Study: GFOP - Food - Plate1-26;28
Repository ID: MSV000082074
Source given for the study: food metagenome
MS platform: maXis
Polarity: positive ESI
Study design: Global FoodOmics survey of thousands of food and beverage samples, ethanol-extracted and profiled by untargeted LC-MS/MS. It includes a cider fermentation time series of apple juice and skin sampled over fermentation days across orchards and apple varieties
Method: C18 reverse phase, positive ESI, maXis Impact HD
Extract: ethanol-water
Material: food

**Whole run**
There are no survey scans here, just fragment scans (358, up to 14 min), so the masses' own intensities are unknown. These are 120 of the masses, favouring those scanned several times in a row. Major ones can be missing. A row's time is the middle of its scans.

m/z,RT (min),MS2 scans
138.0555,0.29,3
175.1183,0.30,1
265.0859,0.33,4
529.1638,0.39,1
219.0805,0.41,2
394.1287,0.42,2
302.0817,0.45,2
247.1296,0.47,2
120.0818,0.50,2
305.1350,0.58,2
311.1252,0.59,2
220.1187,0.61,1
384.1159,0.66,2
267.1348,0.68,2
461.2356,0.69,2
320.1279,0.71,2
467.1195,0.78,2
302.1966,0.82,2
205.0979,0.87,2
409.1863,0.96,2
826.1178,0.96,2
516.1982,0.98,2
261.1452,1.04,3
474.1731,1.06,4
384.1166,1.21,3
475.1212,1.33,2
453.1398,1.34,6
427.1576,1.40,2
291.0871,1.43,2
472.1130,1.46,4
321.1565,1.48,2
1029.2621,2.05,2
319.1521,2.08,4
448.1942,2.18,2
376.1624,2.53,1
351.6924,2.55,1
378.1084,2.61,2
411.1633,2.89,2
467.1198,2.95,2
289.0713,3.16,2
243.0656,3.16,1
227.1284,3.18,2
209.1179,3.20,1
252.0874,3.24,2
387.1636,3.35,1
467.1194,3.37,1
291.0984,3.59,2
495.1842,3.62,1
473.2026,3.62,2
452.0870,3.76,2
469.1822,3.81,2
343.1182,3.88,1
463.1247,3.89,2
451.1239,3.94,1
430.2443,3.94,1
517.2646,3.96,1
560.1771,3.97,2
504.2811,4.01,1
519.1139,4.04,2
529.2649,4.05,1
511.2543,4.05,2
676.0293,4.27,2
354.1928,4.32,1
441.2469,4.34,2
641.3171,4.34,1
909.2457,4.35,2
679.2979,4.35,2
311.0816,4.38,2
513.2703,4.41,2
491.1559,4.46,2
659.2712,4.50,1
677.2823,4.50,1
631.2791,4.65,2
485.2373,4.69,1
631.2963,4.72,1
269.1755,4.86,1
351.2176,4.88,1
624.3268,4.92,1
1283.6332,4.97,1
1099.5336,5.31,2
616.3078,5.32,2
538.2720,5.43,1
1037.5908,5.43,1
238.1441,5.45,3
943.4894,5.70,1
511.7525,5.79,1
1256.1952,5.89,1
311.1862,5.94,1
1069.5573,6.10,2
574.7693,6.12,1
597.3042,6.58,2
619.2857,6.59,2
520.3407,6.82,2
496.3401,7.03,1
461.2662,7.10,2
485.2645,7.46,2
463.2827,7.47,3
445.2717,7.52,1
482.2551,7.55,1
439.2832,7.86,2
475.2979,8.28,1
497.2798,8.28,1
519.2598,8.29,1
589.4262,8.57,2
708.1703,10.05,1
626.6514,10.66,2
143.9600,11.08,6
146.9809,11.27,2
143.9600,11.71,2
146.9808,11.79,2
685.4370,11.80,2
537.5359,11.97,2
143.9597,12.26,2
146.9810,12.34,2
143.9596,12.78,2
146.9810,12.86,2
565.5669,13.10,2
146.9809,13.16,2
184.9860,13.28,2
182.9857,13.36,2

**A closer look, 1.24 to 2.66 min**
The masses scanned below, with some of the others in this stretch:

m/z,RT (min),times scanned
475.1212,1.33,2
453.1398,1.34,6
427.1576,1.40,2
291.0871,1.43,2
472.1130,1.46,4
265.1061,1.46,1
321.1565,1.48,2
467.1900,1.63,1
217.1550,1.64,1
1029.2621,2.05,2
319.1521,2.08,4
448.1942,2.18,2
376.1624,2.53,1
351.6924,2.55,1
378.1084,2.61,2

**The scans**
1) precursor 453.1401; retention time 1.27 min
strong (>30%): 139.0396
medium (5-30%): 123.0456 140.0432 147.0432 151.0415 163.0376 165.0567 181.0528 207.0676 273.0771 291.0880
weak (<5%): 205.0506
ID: Ion formula probably C21H25O11+. Another ion of the same compound would help confirm this. Confidence 0.64.
Peaks:
- 291.0880 C15H15O6+
- 273.0771 C15H13O5+
- 205.0506 C11H9O4+
- 139.0396 C7H7O3+
- 123.0456 C7H7O2+

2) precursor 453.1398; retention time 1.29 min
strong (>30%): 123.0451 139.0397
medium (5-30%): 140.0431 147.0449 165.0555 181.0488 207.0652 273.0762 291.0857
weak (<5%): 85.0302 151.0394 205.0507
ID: [M+H]+ of C21H24O11; a weak lead is Catechin 7-O-glucopyranoside, OCC1OC(Oc2cc(O)c3c(c2)OC(c2ccc(O)c(O)c2)C(O)C3)C(O)C(O)C1O or something close to it. Confidence 0.50. Likely class: Flavonoids.
Peaks:
- 273.0762 C15H13O5+
- 207.0652 C11H11O4+
- 205.0507 C11H9O4+
- 165.0555 C9H9O3+
- 151.0394 C8H7O3+
- 147.0449 C9H7O2+
- 139.0397 C7H7O3+
- 123.0451 C7H7O2+

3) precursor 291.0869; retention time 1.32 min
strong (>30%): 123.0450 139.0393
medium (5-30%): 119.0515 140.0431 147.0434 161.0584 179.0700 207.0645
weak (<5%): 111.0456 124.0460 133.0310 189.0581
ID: Ion formula probably C15H15O6+. This spectrum alone may not be enough to confirm it. Confidence 0.64.
Peaks:
- 139.0393 C7H7O3+
- 123.0450 C7H7O2+
Possible structures for C15H14O6 [M+H]+ (probability):
- epicatechin, Oc1cc(O)c2c(c1)OC(c1ccc(O)c(O)c1)C(O)C2, p=0.33
- something else, p=0.67

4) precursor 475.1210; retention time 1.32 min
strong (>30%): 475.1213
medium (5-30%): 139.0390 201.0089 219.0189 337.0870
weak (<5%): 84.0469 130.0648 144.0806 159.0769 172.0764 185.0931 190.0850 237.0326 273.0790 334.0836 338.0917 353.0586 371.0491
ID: Appears at about the same time as scan 2, and the two masses fit one molecule, C21H24O11, as [M+H]+ there and [M+Na]+ here. So this ion is probably C21H24NaO11+.

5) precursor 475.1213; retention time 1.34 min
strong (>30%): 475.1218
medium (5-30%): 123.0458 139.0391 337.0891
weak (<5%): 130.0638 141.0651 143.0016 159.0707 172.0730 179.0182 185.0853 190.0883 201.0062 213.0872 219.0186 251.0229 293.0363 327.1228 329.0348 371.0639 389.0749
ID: Appears at about the same time as scan 2, and the two masses fit one molecule, C21H24O11, as [M+H]+ there and [M+Na]+ here. So this ion is probably C21H24NaO11+.
Peaks:
- 475.1218 C21H24NaO11+ (precursor)
- 371.0639 C15H15O11+
- 337.0891 C14H18NaO8+
- 139.0391 C7H7O3+

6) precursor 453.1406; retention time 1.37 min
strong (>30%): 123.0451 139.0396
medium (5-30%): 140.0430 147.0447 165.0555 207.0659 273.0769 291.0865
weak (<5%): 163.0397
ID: [M+H]+ of C21H24O11; a weak lead is Catechin 7-O-glucopyranoside, OCC1OC(Oc2cc(O)c3c(c2)OC(c2ccc(O)c(O)c2)C(O)C3)C(O)C(O)C1O or something close to it. Confidence 0.50. Likely class: Flavonoids.
Peaks:
- 291.0865 C15H15O6+
- 273.0769 C15H13O5+
- 207.0659 C11H11O4+
- 165.0555 C9H9O3+
- 163.0397 C9H7O3+
- 147.0447 C9H7O2+
- 139.0396 C7H7O3+
- 123.0451 C7H7O2+

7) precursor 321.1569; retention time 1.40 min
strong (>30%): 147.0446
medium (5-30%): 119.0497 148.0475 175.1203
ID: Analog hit: Coumaroyl agmatine | NC(N)=NCCCCNC(=O)C=Cc1ccc(O)cc1 | [M+H]+ | delta +43.9898 | +CO2. So [M+H]+ of C15H20N4O4. Probably a carboxyl group added; the site is not known.
Peaks:
- 175.1203 C6H15N4O2+
- 147.0446 C9H7O2+
- 119.0497 C8H7O+

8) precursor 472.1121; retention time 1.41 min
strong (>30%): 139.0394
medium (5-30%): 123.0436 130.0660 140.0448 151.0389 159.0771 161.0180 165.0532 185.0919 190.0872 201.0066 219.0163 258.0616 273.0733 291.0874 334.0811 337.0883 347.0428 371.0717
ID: Fragments with one fitting formula: 159.0771 C6H11N2O3+, 130.0660 C9H8N+.

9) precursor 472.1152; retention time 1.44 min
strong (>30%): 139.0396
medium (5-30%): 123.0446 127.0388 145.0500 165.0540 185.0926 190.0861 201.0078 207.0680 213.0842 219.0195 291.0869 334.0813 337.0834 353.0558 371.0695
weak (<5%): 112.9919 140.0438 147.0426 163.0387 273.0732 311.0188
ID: Fragments with one fitting formula: 139.0396 C7H7O3+, 123.0446 C7H7O2+.

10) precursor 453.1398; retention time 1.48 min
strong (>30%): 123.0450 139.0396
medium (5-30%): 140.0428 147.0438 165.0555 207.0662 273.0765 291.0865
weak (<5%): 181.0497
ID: [M+H]+ of C21H24O11; a weak lead is Catechin 7-O-glucopyranoside, OCC1OC(Oc2cc(O)c3c(c2)OC(c2ccc(O)c(O)c2)C(O)C3)C(O)C(O)C1O or something close to it. Confidence 0.50.
Peaks:
- 291.0865 C15H15O6+
- 273.0765 C15H13O5+
- 207.0662 C11H11O4+
- 181.0497 C9H9O4+
- 165.0555 C9H9O3+
- 147.0438 C9H7O2+
- 139.0396 C7H7O3+
- 123.0450 C7H7O2+

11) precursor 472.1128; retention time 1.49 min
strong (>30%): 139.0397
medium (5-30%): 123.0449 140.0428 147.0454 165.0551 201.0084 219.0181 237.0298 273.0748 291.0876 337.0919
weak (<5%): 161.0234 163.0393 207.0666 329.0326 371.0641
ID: Fragments with one fitting formula: 139.0397 C7H7O3+, 123.0449 C7H7O2+.

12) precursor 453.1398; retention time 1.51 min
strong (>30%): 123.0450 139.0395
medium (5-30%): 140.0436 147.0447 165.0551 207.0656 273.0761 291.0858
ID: Ion C21H25O11+, likely [M+H]+ of C21H24O11; structure open. Confidence 0.99.
Peaks:
- 273.0761 C15H13O5+
- 207.0656 C11H11O4+
- 165.0551 C9H9O3+
- 147.0447 C9H7O2+
- 139.0395 C7H7O3+
- 123.0450 C7H7O2+
Possible structures for C21H24O11 [M+H]+ (probability):
- Catechin 7-O-glucopyranoside, OCC1OC(Oc2cc(O)c3c(c2)OC(c2ccc(O)c(O)c2)C(O)C3)C(O)C(O)C1O, p=0.50
- Catechin-5-O-glucoside, OCC1OC(Oc2cc(O)cc3c2CC(O)C(c2ccc(O)c(O)c2)O3)C(O)C(O)C1O, p=0.17
- Catechin 4'-O-glucopyranoside, OCC1OC(Oc2ccc(C3Oc4cc(O)cc(O)c4CC3O)cc2O)C(O)C(O)C1O, p=0.07
- Catechin 3'-glucoside, OCC1OC(Oc2cc(C3Oc4cc(O)cc(O)c4CC3O)ccc2O)C(O)C(O)C1O, p=0.05
- something else, p=0.21

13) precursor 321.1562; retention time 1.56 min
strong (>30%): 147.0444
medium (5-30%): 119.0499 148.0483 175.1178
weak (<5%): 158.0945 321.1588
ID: Ion C15H21N4O4+, likely [M+H]+ of C15H20N4O4; structure open. Confidence 1.00.
Peaks:
- 321.1588 C15H21N4O4+ (precursor)
- 147.0444 C9H7O2+
- 119.0499 C8H7O+
Possible structures for C15H20N4O4 [M+H]+ (probability):
- N=C(N)NCCCC(NC(=O)C=Cc1ccc(O)cc1)C(=O)O (in silico), p=0.11
- NC(N)=NCCCC(N)C(=O)OC(=O)C=Cc1ccc(O)cc1, p=0.04
- N=C(NCCCC(N)C(=O)O)NC(=O)C=Cc1ccc(O)cc1 (in silico), p=0.04
- something else, p=0.81

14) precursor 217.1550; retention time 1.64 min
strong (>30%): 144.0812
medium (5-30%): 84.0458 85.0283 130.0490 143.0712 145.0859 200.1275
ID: Ion formula probably C10H21N2O3+. Another ion of the same compound would help confirm this. Some main peaks are unassigned, so the spectrum may be mixed.

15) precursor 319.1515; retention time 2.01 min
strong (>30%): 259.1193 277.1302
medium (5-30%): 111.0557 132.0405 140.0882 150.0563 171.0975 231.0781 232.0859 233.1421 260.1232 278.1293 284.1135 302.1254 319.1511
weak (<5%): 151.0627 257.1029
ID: Ion formula probably C14H19N6O3+. Confidence 0.77.
Peaks:
- 319.1511 C14H19N6O3+ (precursor)
- 302.1254 C14H16N5O3+ loss of NH3
- 277.1302 C13H17N4O3+ loss of CH2N2
- 259.1193 C13H15N4O2+ loss of CH4N2O
- 231.0781 C12H11N2O3+ loss of C2H8N4
- 151.0627 C6H7N4O+
- 150.0563 C8H8NO2+
- 132.0405 C3H6N3O3+
- 111.0557 C5H7N2O+

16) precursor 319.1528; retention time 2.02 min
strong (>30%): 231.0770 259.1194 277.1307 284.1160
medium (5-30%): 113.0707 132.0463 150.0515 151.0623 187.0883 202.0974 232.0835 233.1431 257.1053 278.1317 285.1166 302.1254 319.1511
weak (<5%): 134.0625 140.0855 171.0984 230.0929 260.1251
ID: Ion formula probably C14H19N6O3+. A better scan would help confirm this. Confidence 0.75.
Peaks:
- 319.1511 C14H19N6O3+ (precursor)
- 302.1254 C14H16N5O3+ loss of NH3
- 284.1160 C14H14N5O2+ loss of H2O + NH3
- 277.1307 C13H17N4O3+ loss of CH2N2
- 259.1194 C13H15N4O2+ loss of CH4N2O
- 257.1053 C13H13N4O2+ loss of CH6N2O
- 232.0835 C10H10N5O2+ loss of C4H9NO
- 231.0770 C12H11N2O3+ loss of C2H8N4
- 230.0929 C12H12N3O2+ loss of C2H7N3O
- 202.0974 C11H12N3O+
- 187.0883 C11H11N2O+
- 151.0623 C6H7N4O+
- 113.0707 C5H9N2O+

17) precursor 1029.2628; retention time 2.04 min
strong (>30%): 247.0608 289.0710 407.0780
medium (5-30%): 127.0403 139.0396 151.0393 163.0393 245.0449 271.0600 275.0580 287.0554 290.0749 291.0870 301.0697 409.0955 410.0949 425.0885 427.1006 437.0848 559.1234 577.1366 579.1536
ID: Fragments with one fitting formula: 139.0396 C7H7O3+, 127.0403 C6H7O3+.

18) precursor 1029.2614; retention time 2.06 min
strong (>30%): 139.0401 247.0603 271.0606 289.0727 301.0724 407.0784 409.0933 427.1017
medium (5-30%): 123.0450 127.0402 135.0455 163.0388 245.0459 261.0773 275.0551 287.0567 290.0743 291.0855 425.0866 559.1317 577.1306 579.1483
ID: Fragments with one fitting formula: 139.0401 C7H7O3+, 127.0402 C6H7O3+, 123.0450 C7H7O2+.

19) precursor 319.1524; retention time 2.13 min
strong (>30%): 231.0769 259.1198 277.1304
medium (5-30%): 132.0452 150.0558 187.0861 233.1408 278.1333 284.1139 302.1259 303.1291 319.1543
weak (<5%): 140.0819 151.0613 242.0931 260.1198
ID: Ion formula probably C14H19N6O3+. Confidence 0.77.
Peaks:
- 319.1543 C14H19N6O3+ (precursor)
- 302.1259 C14H16N5O3+ loss of NH3
- 277.1304 C13H17N4O3+ loss of CH2N2
- 259.1198 C13H15N4O2+ loss of CH4N2O
- 242.0931 C13H12N3O2+ loss of CH7N3O
- 233.1408 C12H17N4O+ loss of C2H2N2O2
- 231.0769 C12H11N2O3+ loss of C2H8N4
- 150.0558 C8H8NO2+
- 140.0819 C6H10N3O+
- 132.0452 C8H6NO+

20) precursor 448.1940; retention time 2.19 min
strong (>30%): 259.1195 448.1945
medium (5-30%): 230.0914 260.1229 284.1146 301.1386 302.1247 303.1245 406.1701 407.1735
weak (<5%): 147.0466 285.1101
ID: Tentatively NC1=NC2NCC(CNc3ccc(C(=O)NC(CCC(=O)O)C(=O)O)cc3)NC2C(=O)N1 (C19H25N7O6, [M+H]+). Confidence 0.57. Likely class: Carboxylic acids and derivatives.
Peaks:
- 448.1945 C19H26N7O6+ (precursor)
- 302.1247 C14H16N5O3+
- 301.1386 C11H19N5O5+•
Possible structures for C19H25N7O6 [M+H]+ (probability):
- NC1=NC2NCC(CNc3ccc(C(=O)NC(CCC(=O)O)C(=O)O)cc3)NC2C(=O)N1, p=0.57
- something else, p=0.43

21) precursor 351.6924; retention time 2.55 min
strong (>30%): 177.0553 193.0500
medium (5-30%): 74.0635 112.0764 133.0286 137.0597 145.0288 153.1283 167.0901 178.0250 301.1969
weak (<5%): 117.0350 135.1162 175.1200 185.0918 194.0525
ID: Fragments with one fitting formula: 112.0764 C6H10NO+.

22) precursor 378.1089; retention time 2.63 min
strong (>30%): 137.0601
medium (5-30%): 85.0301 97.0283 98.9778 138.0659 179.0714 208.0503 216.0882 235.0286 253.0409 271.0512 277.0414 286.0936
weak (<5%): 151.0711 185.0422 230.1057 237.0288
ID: Not annotated.

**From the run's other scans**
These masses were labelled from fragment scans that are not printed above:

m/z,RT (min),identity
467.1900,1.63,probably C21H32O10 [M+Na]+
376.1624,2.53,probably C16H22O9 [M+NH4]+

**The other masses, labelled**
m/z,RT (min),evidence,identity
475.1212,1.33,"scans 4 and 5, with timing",probably [M+Na]+ of the molecule that gives 453.1398 (tentatively Catechin 7-O-glucopyranoside or an isomer)
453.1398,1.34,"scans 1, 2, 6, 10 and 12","tentatively Catechin 7-O-glucopyranoside or an isomer, C21H24O11 [M+H]+"
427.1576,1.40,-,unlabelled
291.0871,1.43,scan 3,tentatively C15H15O6+
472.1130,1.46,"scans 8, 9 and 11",unlabelled
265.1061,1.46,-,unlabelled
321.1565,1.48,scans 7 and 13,probably C15H20N4O4 [M+H]+
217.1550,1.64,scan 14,tentatively C10H21N2O3+ (the spectrum may be mixed)
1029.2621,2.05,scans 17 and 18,unlabelled
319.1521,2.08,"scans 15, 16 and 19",tentatively C14H19N6O3+
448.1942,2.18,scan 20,"tentatively NC1=NC2NCC(CNc3ccc(C(=O)NC(CCC(=O)O)C(=O)O)cc3)NC2C(=O)N1, C19H25N7O6 [M+H]+"
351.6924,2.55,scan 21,unlabelled
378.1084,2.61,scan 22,unlabelled

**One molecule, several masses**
- At 1.34 min, 2 masses probably come from one molecule, tentatively Catechin 7-O-glucopyranoside or an isomer (C21H24O11): 453.1398 [M+H]+ and 475.1212 [M+Na]+.